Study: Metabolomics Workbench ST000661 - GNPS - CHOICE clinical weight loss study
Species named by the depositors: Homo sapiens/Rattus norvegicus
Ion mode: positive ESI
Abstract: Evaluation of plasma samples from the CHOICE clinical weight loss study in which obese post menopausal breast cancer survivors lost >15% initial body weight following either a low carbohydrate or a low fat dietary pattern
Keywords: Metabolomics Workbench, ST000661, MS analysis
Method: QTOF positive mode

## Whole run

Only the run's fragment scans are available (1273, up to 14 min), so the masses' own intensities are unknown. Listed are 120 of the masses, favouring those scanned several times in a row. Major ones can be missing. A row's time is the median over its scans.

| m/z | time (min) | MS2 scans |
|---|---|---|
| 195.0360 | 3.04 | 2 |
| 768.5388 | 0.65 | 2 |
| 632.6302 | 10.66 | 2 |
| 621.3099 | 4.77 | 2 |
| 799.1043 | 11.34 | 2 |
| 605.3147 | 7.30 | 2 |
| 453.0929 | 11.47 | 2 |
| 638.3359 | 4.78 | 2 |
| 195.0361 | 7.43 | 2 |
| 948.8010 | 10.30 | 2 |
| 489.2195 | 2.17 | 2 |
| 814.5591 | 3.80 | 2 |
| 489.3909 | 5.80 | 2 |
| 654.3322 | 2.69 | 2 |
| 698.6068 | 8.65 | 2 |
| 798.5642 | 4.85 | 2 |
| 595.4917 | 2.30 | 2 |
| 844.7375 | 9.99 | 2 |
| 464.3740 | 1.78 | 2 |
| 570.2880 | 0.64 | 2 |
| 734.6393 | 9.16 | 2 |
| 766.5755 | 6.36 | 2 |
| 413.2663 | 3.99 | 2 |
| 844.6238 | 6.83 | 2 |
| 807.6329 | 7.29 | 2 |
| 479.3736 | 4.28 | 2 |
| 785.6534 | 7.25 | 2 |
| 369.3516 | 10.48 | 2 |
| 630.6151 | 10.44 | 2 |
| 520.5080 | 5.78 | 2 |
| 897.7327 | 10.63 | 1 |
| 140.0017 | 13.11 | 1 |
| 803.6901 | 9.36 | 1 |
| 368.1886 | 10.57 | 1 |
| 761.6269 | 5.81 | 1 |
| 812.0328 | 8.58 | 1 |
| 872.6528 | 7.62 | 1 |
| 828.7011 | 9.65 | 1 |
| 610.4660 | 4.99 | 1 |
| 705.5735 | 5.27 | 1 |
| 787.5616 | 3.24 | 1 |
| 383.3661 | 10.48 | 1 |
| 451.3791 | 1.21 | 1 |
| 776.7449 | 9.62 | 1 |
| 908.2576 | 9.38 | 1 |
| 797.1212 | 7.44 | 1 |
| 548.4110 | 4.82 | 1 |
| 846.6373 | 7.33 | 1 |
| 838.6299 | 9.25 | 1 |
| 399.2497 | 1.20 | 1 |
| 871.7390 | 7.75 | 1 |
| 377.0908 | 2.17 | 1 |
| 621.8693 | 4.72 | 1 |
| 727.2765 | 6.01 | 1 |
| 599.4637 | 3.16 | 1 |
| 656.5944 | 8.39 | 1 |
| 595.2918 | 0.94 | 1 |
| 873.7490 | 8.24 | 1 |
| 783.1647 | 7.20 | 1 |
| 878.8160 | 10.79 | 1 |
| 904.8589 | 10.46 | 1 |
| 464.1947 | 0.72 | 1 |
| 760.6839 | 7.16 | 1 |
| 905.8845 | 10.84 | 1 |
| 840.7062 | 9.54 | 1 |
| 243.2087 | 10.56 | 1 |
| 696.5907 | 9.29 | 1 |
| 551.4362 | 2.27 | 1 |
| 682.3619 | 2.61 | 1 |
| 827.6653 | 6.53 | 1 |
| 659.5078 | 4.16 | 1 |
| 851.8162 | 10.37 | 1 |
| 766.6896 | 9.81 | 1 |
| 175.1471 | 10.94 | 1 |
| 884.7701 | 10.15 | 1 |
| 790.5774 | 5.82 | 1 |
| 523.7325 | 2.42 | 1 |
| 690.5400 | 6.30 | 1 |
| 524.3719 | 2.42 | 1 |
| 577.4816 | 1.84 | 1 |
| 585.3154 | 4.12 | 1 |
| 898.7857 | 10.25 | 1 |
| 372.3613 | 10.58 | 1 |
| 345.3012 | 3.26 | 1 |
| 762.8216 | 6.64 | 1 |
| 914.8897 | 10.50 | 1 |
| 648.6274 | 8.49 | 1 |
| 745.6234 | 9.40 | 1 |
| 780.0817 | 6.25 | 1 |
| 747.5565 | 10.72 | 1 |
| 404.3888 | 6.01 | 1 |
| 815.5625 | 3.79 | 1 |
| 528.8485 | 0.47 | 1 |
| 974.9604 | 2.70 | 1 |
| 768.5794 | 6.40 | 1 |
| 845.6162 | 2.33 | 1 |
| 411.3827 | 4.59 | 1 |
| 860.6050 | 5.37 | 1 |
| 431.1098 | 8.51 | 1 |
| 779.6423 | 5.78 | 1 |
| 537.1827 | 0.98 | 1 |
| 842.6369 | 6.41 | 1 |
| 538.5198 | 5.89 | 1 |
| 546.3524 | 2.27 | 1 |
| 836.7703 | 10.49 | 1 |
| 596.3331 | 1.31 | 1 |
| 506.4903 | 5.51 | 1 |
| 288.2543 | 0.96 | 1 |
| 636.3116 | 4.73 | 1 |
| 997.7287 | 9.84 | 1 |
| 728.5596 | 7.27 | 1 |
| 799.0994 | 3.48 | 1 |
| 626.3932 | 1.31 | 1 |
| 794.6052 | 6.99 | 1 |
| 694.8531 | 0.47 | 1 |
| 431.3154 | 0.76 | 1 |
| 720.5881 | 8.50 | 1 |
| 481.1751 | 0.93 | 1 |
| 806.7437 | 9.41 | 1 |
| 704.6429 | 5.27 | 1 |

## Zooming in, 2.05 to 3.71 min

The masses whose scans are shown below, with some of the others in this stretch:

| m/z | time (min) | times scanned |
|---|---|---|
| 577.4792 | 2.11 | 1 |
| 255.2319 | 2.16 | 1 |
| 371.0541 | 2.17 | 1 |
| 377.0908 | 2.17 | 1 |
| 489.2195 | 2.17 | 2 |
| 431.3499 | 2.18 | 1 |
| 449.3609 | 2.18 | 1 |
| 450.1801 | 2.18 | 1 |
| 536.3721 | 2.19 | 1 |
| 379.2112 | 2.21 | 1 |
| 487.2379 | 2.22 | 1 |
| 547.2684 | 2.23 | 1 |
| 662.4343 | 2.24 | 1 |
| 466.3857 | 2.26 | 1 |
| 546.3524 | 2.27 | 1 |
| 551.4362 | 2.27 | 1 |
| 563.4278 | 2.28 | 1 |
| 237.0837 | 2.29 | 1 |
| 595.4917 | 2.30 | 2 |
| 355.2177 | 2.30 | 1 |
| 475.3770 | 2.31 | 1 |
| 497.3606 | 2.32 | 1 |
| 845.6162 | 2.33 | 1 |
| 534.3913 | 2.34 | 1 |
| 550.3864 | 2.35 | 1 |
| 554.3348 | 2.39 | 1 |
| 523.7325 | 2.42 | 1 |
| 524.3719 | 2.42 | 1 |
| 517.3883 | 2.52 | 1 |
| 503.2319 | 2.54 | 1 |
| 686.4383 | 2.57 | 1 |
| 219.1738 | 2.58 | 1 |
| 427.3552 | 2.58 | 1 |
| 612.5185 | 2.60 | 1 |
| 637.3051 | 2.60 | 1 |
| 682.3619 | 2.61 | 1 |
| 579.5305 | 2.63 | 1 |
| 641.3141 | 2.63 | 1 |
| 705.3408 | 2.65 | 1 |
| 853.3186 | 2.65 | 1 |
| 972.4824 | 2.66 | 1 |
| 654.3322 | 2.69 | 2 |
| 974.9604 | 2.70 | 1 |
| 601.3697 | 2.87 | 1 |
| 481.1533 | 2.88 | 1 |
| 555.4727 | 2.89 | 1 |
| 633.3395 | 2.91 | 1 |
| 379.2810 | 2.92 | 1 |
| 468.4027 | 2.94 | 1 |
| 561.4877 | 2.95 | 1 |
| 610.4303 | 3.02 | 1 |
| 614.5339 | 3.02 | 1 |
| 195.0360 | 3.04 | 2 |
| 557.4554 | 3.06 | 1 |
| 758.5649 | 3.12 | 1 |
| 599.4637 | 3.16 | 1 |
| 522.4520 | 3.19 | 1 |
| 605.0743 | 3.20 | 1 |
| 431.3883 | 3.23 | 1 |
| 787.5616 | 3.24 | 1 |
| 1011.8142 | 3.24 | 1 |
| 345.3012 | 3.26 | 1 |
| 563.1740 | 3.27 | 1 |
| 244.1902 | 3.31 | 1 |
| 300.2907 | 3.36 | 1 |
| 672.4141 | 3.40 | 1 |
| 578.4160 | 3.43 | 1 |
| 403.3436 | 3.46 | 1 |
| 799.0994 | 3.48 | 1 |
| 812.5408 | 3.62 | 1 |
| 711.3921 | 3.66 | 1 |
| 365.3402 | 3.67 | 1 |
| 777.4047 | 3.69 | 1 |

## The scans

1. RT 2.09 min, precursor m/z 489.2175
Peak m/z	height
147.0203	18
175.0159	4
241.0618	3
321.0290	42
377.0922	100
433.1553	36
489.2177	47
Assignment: Best ion formula, uncertain: C23H39O7P2+. Another ion of the same compound would help confirm this.
Peaks:
- 147.0203: C5H8O3P+
- 175.0159: C6H8O4P+
- 321.0290: C11H15O7P2+
- 377.0922: C15H23O7P2+
- 433.1553: C19H31O7P2+
- 489.2177: precursor

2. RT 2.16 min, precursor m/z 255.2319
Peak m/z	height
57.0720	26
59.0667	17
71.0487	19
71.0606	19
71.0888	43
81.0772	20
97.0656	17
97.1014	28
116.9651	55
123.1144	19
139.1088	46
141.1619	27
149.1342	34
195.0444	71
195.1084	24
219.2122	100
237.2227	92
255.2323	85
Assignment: Ion C16H31O2+, likely [M+H]+ of C16H30O2; structure open. Much of the strong signal is not assigned to this ion.

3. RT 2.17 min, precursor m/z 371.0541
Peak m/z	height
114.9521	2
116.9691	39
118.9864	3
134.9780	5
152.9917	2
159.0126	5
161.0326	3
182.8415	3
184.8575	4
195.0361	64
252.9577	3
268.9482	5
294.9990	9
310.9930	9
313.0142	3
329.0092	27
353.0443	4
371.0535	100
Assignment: Likely metal adduct ion.

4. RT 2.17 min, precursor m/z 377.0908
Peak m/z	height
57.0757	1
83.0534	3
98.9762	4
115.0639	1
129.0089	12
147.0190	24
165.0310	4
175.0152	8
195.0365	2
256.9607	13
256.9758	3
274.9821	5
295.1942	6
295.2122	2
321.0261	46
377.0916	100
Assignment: Reads as iron adduct ion (FeC17H23NO5+).

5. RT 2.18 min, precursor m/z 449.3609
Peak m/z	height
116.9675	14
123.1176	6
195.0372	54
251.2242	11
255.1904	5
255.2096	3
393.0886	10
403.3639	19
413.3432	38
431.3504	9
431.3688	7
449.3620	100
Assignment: Best ion formula, uncertain: C28H49O4+. A better scan would help confirm this.

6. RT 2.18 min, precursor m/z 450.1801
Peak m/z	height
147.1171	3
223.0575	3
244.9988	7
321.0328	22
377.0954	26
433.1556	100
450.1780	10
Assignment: Mass differences fit NH3 to 433.1556. Formula candidates: C23H29N3NaO3S+, score 0.09. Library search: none.

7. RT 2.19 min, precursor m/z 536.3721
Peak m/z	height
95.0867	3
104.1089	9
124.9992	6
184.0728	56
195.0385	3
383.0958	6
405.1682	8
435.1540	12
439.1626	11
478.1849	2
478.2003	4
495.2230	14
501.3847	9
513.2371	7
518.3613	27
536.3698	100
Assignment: Probably LPC 19:1, C27H54NO7P, as [M+H]+.
Peaks:
- 124.9992: C2H6O4P+
- 184.0728: C5H15NO4P+
- 518.3613: C27H53NO6P+
- 536.3698: precursor

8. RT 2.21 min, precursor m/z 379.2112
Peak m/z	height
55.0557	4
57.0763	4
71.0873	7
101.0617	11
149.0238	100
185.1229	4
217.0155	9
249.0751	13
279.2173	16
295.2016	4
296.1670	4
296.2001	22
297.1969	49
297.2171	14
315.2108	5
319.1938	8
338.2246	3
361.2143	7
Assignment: Ion C21H31O6+, likely [M+H]+ of C21H30O6; structure open. A better scan would help confirm this.
Peaks:
- 149.0238: C8H5O3+
- 249.0751: C13H13O5+
- 296.2001: C17H28O4+•

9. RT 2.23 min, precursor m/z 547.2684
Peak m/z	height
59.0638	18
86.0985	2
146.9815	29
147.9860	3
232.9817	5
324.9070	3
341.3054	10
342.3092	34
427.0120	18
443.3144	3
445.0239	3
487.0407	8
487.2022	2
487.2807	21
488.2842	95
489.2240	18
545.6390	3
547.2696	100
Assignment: Best ion formula, uncertain: C25H45N2O7P2+. Another ion of the same compound would help confirm this.

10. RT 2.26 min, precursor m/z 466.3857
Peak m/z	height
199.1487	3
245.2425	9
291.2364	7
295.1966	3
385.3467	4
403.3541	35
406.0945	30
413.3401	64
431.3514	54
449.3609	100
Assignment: A weak lead: FA 28:4;O2, C28H48O4, [M+NH4]+.
Peaks:
- 413.3401: C28H45O2+
- 431.3514: C28H47O3+
- 449.3609: C28H49O4+

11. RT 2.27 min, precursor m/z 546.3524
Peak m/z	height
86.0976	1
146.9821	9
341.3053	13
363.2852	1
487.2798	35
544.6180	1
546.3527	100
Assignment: Probably LPC 18:0, C26H54NO7P, as [M+Na]+.
Peaks:
- 146.9821: C2H5NaO4P+
- 341.3053: C21H41O3+
- 487.2798: C23H45NaO7P+
- 546.3527: precursor

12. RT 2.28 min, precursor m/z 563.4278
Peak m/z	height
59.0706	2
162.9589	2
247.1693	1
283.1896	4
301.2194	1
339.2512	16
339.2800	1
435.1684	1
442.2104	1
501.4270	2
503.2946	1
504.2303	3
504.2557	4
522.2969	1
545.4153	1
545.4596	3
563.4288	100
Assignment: No confident formula. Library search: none.

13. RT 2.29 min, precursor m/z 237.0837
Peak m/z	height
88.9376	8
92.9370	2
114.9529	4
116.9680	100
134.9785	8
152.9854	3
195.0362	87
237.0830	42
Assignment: Likely inorganic or metal-containing ion.

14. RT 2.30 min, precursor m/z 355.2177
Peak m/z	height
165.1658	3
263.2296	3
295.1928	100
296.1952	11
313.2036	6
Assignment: Formula candidates: C22H28FN2O+, score 0.20. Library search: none.

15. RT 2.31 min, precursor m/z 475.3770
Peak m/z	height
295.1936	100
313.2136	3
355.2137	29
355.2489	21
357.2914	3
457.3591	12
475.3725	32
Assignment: Best ion formula, uncertain: C30H51O4+. Another ion of the same compound would help confirm this. Much of the strong signal is not assigned to this ion.

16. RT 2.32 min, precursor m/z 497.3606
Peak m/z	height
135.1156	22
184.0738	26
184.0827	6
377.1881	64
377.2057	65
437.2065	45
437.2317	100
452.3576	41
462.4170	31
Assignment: Best ion formula, uncertain: C30H50NaO4+. Another ion of the same compound would help confirm this.

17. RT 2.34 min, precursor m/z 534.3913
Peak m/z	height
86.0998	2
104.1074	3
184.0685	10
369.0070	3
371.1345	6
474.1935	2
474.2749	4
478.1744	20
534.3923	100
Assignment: The ion is C28H57NO6P+.

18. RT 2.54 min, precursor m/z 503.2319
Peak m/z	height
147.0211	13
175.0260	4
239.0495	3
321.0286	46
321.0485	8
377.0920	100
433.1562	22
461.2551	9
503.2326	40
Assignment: Formula candidates: C24H41O7P2+, score 0.63. The first would be C24H40O7P2 as [M+H]+. Under C24H41O7P2+: assigned ions: 433.1562 C19H31O7P2+, 377.0920 C15H23O7P2+, 321.0286 C11H15O7P2+, 147.0211 C5H8O3P+. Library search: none.

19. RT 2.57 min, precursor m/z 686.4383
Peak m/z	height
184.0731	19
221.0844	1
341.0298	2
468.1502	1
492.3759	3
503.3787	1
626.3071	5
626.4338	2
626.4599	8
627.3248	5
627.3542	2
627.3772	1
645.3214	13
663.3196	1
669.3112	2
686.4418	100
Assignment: Best ion formula, uncertain: C36H65NO9P+.

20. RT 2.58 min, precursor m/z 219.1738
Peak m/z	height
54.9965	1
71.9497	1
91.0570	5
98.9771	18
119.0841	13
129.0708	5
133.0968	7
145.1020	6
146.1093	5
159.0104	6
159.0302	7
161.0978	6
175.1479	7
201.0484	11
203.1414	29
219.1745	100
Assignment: Best ion formula, uncertain: C15H23O+. A better scan would help confirm this.

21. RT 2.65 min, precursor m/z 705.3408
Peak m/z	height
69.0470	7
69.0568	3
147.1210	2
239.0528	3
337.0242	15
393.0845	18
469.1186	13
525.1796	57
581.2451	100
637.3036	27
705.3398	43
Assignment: Formula candidates: C36H53N2O10S+, score 0.10. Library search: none.

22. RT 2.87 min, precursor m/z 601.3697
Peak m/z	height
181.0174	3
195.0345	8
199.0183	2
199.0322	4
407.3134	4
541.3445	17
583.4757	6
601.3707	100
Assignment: The ion is C33H54NaO8+. Another ion of the same compound would help confirm this.

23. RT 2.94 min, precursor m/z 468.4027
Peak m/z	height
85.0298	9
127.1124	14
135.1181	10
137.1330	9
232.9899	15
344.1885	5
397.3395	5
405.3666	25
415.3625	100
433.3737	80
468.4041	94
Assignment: Fragments with one fitting formula: 137.1330 C10H17+, 127.1124 C8H15O+. No confident formula. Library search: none.

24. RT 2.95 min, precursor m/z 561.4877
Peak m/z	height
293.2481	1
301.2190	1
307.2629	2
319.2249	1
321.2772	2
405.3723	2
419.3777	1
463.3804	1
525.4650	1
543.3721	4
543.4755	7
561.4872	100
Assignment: Best ion formula, uncertain: C36H65O4+.
Peaks:
- 293.2481: C19H33O2+
- 307.2629: C20H35O2+
- 405.3723: C27H49O2+
- 463.3804: C29H51O4+
- 525.4650: C36H61O2+
- 543.4755: C36H63O3+
- 561.4872: precursor

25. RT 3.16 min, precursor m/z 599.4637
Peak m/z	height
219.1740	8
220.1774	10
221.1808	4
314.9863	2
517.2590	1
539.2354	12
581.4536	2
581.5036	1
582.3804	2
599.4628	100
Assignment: Best ion formula, uncertain: C36H64NaO5+. Another ion of the same compound would help confirm this.

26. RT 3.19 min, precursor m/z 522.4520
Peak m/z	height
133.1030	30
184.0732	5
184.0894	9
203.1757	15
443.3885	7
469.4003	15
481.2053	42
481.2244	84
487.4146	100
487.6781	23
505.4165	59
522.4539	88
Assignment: Best ion formula, uncertain: C32H60NO4+.

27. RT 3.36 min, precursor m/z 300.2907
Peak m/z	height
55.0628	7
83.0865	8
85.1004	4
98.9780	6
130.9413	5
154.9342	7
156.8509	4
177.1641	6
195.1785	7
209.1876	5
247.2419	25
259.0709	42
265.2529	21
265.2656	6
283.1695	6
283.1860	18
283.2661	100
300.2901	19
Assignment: Best ion formula, uncertain: C18H38NO2+.

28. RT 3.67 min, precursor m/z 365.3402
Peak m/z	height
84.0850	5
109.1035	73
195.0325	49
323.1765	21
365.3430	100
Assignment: Best ion formula, uncertain: C24H45O2+. A better scan would help confirm this.

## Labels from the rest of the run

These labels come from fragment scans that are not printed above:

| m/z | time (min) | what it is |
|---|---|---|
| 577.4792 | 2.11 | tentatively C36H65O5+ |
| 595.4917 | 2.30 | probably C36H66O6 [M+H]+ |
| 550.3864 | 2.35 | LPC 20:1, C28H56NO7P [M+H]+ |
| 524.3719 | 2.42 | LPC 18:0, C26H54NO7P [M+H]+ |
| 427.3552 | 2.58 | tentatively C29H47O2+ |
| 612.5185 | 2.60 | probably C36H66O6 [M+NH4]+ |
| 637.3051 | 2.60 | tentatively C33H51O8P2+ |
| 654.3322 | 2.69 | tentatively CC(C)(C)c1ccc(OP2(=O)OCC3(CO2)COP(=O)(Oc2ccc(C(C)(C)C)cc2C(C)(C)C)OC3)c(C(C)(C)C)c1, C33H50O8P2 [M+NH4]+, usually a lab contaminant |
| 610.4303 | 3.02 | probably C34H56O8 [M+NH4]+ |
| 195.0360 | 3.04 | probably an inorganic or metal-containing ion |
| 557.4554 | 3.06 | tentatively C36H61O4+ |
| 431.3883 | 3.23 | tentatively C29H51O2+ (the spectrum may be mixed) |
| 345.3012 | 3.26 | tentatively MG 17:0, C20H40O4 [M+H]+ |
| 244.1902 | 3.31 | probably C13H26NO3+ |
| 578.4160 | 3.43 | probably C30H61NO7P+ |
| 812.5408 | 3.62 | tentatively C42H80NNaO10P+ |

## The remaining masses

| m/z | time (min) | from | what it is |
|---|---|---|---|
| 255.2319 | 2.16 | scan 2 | probably C16H30O2 [M+H]+ (the spectrum may be mixed) |
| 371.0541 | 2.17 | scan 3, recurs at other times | probably a metal adduct ion (perhaps background, or a peak's tail) |
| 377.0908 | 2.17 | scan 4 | probably an iron adduct ion |
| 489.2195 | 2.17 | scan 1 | tentatively C23H39O7P2+ |
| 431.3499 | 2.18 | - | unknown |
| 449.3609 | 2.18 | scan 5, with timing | probably [M+H]+ of the molecule that gives 466.3857 (tentatively FA 28:4;O2) |
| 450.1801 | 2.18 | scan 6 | unknown |
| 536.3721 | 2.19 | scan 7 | likely LPC 19:1, C27H54NO7P [M+H]+ |
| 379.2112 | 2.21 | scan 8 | probably C21H30O6 [M+H]+ |
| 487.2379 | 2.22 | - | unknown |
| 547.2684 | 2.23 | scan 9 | tentatively C25H45N2O7P2+ |
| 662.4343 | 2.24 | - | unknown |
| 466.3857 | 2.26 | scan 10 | tentatively FA 28:4;O2, C28H48O4 [M+NH4]+ |
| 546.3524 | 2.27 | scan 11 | likely LPC 18:0, C26H54NO7P [M+Na]+ |
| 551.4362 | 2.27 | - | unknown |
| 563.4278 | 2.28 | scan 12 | unknown |
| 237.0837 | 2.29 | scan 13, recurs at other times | probably an inorganic or metal-containing ion (perhaps background, or a peak's tail) |
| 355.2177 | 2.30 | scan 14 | unknown |
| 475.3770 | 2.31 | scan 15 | tentatively C30H51O4+ (the spectrum may be mixed) |
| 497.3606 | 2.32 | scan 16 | tentatively C30H50NaO4+ |
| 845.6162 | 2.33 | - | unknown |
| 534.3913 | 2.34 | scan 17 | probably C28H57NO6P+ |
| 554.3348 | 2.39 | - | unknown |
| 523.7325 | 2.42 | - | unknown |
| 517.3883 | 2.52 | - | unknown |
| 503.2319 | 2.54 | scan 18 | unknown |
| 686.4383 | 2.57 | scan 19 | tentatively C36H65NO9P+ |
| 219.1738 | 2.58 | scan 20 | tentatively C15H23O+ |
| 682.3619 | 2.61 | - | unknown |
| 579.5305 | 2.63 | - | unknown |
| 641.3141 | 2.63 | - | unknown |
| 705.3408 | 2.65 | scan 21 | unknown |
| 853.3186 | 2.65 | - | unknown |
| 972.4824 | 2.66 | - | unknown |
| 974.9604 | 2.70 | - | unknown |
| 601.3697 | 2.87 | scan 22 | probably C33H54NaO8+ |
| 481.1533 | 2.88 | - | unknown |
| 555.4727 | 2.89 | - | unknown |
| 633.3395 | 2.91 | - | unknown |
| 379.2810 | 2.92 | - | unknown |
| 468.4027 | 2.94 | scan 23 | unknown |
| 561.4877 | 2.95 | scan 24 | tentatively C36H65O4+ |
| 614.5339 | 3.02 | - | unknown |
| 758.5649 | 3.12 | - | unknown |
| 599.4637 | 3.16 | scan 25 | tentatively C36H64NaO5+ |
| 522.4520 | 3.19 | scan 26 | tentatively C32H60NO4+ |
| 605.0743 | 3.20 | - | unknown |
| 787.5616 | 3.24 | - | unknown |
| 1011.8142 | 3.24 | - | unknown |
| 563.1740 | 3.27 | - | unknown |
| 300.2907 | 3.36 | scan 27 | tentatively C18H38NO2+ |
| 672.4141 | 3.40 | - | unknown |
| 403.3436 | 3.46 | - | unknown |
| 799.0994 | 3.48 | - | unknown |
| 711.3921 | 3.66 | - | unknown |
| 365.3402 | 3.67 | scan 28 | tentatively C24H45O2+ |
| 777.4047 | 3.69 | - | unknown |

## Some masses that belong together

- At 2.26 min, 2 masses probably come from one molecule, tentatively FA 28:4;O2 (C28H48O4): 466.3857 [M+NH4]+ and 449.3609 [M+H]+.